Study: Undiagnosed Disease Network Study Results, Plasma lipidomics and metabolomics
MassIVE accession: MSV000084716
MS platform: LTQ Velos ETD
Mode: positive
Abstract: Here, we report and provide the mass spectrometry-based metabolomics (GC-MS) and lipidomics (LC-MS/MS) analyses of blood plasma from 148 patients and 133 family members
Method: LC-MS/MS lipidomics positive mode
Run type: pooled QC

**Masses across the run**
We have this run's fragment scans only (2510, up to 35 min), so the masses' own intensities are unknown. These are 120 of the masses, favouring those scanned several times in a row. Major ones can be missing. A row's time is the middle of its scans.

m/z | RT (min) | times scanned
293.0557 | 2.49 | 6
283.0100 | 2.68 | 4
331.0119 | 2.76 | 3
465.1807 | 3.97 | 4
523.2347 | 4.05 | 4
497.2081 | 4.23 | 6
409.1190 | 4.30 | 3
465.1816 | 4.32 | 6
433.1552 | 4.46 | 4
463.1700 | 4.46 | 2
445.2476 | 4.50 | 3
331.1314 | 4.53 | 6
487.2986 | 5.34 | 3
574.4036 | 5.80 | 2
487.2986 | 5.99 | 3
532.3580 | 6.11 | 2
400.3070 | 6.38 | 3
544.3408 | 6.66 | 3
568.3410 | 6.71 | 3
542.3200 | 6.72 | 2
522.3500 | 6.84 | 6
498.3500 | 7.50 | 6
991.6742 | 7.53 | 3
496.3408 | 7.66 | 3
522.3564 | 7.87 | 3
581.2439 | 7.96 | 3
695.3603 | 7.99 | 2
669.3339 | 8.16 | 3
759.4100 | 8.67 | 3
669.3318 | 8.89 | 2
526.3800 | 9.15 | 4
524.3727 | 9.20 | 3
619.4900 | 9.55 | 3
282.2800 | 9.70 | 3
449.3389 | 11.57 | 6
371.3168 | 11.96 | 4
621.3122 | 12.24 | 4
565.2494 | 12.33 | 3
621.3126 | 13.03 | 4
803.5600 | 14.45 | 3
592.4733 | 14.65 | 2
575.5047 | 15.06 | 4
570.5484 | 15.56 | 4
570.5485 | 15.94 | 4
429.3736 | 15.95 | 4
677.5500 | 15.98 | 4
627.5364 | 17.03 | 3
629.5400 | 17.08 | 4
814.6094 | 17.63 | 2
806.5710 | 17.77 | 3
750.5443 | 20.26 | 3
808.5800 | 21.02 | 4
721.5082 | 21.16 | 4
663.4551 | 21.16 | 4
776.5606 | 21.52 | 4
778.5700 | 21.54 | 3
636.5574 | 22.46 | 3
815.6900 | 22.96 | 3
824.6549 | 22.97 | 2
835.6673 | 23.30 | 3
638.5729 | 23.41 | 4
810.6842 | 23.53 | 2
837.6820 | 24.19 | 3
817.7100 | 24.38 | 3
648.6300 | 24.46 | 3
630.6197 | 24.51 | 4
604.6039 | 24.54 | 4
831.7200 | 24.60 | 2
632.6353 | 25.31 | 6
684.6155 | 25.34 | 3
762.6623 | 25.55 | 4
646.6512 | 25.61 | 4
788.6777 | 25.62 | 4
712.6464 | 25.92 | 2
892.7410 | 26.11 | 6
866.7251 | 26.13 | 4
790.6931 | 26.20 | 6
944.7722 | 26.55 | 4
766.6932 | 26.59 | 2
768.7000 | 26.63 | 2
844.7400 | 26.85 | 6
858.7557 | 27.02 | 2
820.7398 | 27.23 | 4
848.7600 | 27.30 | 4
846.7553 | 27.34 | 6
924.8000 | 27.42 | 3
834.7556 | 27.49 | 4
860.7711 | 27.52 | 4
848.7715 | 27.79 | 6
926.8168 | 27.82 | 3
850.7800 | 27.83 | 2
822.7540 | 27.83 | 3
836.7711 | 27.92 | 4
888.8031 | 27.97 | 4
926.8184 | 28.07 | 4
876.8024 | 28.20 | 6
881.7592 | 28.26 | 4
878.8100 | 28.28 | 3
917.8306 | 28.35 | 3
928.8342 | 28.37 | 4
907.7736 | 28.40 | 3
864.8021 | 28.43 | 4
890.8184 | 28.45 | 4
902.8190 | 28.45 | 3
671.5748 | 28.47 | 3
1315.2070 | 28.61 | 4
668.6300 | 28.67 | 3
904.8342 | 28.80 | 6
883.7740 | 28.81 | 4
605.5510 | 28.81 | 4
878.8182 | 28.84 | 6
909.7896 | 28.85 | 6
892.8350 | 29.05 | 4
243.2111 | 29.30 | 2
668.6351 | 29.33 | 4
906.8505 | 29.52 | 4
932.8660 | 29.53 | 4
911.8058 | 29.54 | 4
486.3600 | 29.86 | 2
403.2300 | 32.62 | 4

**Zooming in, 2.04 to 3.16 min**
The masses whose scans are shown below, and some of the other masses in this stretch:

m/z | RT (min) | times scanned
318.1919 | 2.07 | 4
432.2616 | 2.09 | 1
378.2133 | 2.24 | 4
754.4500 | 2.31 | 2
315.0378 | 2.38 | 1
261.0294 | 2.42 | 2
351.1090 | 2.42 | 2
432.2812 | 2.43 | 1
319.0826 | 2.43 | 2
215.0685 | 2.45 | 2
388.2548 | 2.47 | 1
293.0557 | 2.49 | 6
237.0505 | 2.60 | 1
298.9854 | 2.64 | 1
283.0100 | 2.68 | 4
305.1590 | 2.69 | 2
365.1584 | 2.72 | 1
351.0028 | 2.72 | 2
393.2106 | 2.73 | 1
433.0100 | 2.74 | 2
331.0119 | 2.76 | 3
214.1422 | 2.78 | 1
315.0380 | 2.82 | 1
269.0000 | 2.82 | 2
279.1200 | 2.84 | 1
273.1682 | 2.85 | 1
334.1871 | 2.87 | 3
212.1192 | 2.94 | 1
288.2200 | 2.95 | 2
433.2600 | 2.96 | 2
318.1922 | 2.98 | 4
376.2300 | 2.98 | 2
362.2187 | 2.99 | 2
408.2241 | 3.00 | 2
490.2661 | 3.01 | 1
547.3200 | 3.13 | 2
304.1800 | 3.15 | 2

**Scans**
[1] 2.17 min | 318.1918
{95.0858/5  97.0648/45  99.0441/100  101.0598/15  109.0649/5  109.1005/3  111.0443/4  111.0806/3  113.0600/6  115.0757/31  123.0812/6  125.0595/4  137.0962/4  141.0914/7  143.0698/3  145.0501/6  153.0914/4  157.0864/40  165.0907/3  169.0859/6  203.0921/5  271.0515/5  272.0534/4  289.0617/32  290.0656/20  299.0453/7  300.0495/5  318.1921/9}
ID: Ion C15H28NO6+, likely [M+NH4]+ of C15H24O6; structure open.
Annotated peaks:
95.0858 C7H11+
97.0648 C6H9O+
99.0441 C5H7O2+
101.0598 C5H9O2+
109.0649 C7H9O+
113.0600 C6H9O2+
115.0757 C6H11O2+
123.0812 C8H11O+ (loss of C7H17NO5)
125.0595 C7H9O2+ (loss of C8H19NO4)
141.0914 C8H13O2+ (loss of C7H15NO4)
145.0501 C6H9O4+ (loss of C9H19NO2)
157.0864 C8H13O3+ (loss of C7H15NO3)
169.0859 C9H13O3+ (loss of C6H15NO3)
203.0921 C9H15O5+ (loss of C6H13NO)
318.1921 precursor
Candidates for C15H24O6 [M+NH4]+, with the chance of each:
CC=COC1C(C2COC(C)(C)O2)OC2OC(C)(C)OC21, p=0.11
none of these, p=0.89

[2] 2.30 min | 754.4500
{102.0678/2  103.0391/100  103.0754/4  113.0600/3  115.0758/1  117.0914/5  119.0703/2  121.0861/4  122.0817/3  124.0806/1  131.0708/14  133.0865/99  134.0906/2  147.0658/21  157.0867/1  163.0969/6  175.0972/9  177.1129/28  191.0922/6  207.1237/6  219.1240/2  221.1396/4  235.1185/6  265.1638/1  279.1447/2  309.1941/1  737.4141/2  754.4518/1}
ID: Fragments with one fitting formula: 147.0658 C6H11O4+, 133.0865 C6H13O3+, 131.0708 C6H11O3+, 103.0391 C4H7O3+. Possible markers: 133.0865 (polyethylene glycol unit). Ranked ion formulas (unconfirmed): C36H69NO13P+, score 0.15. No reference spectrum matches.

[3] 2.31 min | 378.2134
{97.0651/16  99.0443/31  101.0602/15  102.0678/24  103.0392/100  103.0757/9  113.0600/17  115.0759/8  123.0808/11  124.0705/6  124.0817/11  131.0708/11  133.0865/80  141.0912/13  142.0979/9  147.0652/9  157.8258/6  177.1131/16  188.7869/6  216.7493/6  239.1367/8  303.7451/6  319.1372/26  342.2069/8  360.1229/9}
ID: Ranked ion formulas (unconfirmed): C17H32NO8+, score 0.59. Under C17H32NO8+: peaks explained: 177.1131 C8H17O4+, 147.0652 C6H11O4+, 141.0912 C8H13O2+, 133.0865 C6H13O3+, 131.0708 C6H11O3+, 123.0808 C8H11O+, 115.0759 C6H11O2+, 113.0600 C6H9O2+, 103.0757 C5H11O2+, 103.0392 C4H7O3+, 101.0602 C5H9O2+, 99.0443 C5H7O2+, 97.0651 C6H9O+. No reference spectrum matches.

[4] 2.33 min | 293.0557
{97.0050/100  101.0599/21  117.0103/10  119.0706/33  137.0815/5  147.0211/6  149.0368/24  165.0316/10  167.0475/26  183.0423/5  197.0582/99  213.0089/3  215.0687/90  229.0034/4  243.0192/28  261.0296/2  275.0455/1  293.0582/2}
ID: Reads as inorganic or metal-containing ion. This scan alone may not settle the call.

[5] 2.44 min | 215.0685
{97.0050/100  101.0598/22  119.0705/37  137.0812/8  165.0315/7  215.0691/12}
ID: Ion formula probably C6H16O6P+. Class: Organic phosphonic acids and derivatives.
Annotated peaks:
97.0050 CH6O3P+ (loss of C5H10O3)
101.0598 C5H9O2+
119.0705 C5H11O3+ (loss of CH5O3P)
165.0315 C5H10O4P+
215.0691 precursor

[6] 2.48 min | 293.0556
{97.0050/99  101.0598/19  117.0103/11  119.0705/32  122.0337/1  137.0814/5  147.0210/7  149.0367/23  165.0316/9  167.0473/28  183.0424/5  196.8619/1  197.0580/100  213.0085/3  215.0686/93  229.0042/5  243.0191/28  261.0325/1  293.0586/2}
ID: Reads as inorganic or metal-containing ion. This scan alone may not settle the call.

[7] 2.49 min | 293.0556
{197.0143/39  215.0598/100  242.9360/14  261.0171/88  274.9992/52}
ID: Reads as inorganic or metal-containing ion. This scan alone may not settle the call.

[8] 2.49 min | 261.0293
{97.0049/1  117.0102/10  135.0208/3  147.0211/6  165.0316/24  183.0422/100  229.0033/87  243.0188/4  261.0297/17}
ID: Reads as calcium adduct ion (CaC8H13O7+).

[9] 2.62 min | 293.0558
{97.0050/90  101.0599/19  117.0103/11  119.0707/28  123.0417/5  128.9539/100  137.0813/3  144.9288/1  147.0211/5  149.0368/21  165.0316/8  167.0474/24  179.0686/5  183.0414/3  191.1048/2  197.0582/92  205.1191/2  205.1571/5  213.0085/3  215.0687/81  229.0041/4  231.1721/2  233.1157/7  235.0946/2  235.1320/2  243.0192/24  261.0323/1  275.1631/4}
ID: Reads as inorganic or metal-containing ion. This scan alone may not settle the call.

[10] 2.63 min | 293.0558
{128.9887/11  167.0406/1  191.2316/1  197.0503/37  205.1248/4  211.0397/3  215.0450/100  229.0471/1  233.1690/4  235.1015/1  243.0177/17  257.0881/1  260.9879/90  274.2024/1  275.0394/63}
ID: Reads as inorganic or metal-containing ion. This scan alone may not settle the call.

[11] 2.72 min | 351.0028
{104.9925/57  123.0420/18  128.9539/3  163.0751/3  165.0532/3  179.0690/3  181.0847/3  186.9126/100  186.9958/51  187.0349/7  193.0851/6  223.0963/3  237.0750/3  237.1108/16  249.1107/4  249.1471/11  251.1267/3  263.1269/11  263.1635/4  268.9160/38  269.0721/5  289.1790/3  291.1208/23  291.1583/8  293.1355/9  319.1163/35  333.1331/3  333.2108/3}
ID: Reads as salt cluster ion (C8H12O8Na5+). This scan alone may not settle the call.

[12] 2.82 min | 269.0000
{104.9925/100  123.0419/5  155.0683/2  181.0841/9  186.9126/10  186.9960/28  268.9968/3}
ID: Ion formula probably C10H7Cl2N4O+. This scan alone may not settle the call. Some main peaks are unassigned, so the spectrum may be mixed.

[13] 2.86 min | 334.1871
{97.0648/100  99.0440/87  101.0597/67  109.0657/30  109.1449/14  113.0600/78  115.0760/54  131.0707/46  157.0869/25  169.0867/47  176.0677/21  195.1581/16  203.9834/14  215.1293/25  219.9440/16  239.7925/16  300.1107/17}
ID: Ion C15H28NO7+, likely [M+NH4]+ of C15H24O7; structure open. This scan alone may not settle the call.
Annotated peaks:
97.0648 C6H9O+
99.0440 C5H7O2+
101.0597 C5H9O2+
109.0657 C7H9O+
113.0600 C6H9O2+
115.0760 C6H11O2+
131.0707 C6H11O3+
157.0869 C8H13O3+ (loss of C7H15NO4)
169.0867 C9H13O3+ (loss of C6H15NO4)
215.1293 C11H19O4+ (loss of C4H9NO3)

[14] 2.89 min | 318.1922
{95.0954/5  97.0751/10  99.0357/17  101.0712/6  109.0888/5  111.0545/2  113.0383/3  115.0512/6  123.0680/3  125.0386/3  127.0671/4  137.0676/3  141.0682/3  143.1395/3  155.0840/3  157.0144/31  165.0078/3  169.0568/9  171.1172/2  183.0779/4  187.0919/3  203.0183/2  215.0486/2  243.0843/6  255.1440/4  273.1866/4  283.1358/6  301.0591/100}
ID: Ion formula C15H28NO6+; adduct and structure open. This scan alone may not settle the call. Some main peaks are unassigned, so the spectrum may be mixed.

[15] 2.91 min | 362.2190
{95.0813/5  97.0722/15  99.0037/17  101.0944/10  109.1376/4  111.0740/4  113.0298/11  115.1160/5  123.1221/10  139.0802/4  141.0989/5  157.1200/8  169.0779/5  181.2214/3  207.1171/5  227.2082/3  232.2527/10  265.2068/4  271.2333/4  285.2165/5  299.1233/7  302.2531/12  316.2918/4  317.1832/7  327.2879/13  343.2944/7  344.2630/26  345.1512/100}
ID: Ion formula probably C17H32NO7+. This scan alone may not settle the call. Some main peaks are unassigned, so the spectrum may be mixed.

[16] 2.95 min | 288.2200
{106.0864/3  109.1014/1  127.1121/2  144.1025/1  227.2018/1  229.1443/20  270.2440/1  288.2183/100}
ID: Ion formula probably C15H30NO4+.
Annotated peaks:
106.0864 C4H12NO2+ (loss of C11H18O2)
127.1121 C8H15O+ (loss of C7H15NO3)
144.1025 C7H14NO2+ (loss of C8H16O2)
227.2018 C14H27O2+ (loss of CH3NO2)
229.1443 C12H21O4+ (loss of C3H9N)
288.2183 precursor

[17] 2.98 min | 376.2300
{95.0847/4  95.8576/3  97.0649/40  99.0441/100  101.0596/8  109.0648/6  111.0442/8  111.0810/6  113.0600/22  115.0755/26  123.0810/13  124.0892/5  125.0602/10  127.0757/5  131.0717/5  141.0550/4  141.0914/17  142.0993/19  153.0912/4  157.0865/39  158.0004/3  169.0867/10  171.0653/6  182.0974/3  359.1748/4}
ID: Ranked ion formulas (unconfirmed): C16H35NNaO7+, score 0.76. Top candidate: [M+Na]+ of C16H35NO7. Under C16H35NNaO7+: assigned product ions: 171.0653 C8H11O4+, 169.0867 C9H13O3+, 157.0865 C8H13O3+, 153.0912 C9H13O2+, 141.0914 C8H13O2+, 141.0550 C7H9O3+, 127.0757 C7H11O2+, 125.0602 C7H9O2+, 123.0810 C8H11O+, 115.0755 C6H11O2+, 113.0600 C6H9O2+, 111.0810 C7H11O+, 111.0442 C6H7O2+, 109.0648 C7H9O+, 101.0596 C5H9O2+, 99.0441 C5H7O2+, 97.0649 C6H9O+. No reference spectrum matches.

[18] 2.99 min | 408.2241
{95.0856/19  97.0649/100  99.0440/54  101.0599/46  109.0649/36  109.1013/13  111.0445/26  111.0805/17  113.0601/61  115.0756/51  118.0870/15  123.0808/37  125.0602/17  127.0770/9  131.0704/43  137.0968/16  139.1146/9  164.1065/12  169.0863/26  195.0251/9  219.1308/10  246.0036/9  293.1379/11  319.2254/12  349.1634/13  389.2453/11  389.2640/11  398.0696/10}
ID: Ranked ion formulas (unconfirmed): C18H34NO9+, score 0.78. Under C18H34NO9+: fragments: 169.0863 C9H13O3+, 137.0968 C9H13O+, 131.0704 C6H11O3+, 125.0602 C7H9O2+, 123.0808 C8H11O+, 115.0756 C6H11O2+, 113.0601 C6H9O2+, 111.0805 C7H11O+, 111.0445 C6H7O2+, 109.1013 C8H13+, 109.0649 C7H9O+, 101.0599 C5H9O2+, 99.0440 C5H7O2+, 97.0649 C6H9O+, 95.0856 C7H11+. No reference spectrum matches.

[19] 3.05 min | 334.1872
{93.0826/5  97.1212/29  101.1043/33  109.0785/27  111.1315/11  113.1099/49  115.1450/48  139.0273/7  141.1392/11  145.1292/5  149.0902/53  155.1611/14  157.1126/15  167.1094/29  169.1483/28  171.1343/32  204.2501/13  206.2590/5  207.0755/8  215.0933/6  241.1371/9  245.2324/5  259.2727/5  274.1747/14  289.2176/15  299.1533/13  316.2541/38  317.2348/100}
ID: Ion formula probably C15H28NO7+. This scan alone may not settle the call. Some main peaks are unassigned, so the spectrum may be mixed.

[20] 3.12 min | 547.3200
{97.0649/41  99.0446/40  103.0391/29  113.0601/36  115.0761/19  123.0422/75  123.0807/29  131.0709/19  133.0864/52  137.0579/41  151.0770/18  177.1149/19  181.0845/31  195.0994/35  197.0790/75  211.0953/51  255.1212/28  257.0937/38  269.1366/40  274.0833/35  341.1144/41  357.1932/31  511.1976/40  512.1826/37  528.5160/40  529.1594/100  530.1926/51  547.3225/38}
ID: Fragments with one fitting formula: 133.0864 C6H13O3+, 131.0709 C6H11O3+, 123.0807 C8H11O+, 115.0761 C6H11O2+, 113.0601 C6H9O2+, 103.0391 C4H7O3+, 99.0446 C5H7O2+, 97.0649 C6H9O+. Possible markers: 133.0864 (polyethylene glycol unit). Formula: undetermined. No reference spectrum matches.

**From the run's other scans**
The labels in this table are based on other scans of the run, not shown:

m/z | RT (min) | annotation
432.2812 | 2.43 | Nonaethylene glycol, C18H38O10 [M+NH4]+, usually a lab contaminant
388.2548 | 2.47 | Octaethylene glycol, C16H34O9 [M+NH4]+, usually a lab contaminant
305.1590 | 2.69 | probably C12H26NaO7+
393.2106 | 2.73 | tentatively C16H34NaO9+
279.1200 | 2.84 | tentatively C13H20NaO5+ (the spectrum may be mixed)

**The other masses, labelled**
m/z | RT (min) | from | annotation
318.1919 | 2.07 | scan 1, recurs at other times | probably C15H24O6 [M+NH4]+ (perhaps background, or a peak's tail)
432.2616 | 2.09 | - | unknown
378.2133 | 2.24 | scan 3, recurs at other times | unknown (perhaps background, or a peak's tail)
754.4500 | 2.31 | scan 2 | unknown
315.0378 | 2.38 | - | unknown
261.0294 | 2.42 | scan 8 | probably a calcium adduct ion
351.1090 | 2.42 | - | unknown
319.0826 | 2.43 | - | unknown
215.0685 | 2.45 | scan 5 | tentatively C6H16O6P+
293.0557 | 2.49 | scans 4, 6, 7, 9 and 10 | probably an inorganic or metal-containing ion
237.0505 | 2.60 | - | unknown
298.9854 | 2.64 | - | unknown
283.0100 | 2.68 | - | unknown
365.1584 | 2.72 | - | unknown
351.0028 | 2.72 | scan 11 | probably a salt cluster ion
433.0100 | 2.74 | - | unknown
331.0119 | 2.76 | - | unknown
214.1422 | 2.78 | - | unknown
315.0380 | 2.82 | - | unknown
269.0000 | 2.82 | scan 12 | tentatively C10H7Cl2N4O+ (the spectrum may be mixed)
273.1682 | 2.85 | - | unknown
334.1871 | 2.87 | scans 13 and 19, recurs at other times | probably C15H24O7 [M+NH4]+ (perhaps background, or a peak's tail)
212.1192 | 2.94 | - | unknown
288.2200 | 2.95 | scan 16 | tentatively C15H30NO4+
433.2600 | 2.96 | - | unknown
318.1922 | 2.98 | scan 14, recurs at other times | probably C15H28NO6+ (the spectrum may be mixed) (perhaps background, or a peak's tail)
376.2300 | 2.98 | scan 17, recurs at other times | unknown (perhaps background, or a peak's tail)
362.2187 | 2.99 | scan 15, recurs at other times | tentatively C17H32NO7+ (the spectrum may be mixed) (perhaps background, or a peak's tail)
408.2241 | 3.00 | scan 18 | unknown
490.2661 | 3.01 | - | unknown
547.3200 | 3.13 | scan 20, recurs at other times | unknown (perhaps background, or a peak's tail)
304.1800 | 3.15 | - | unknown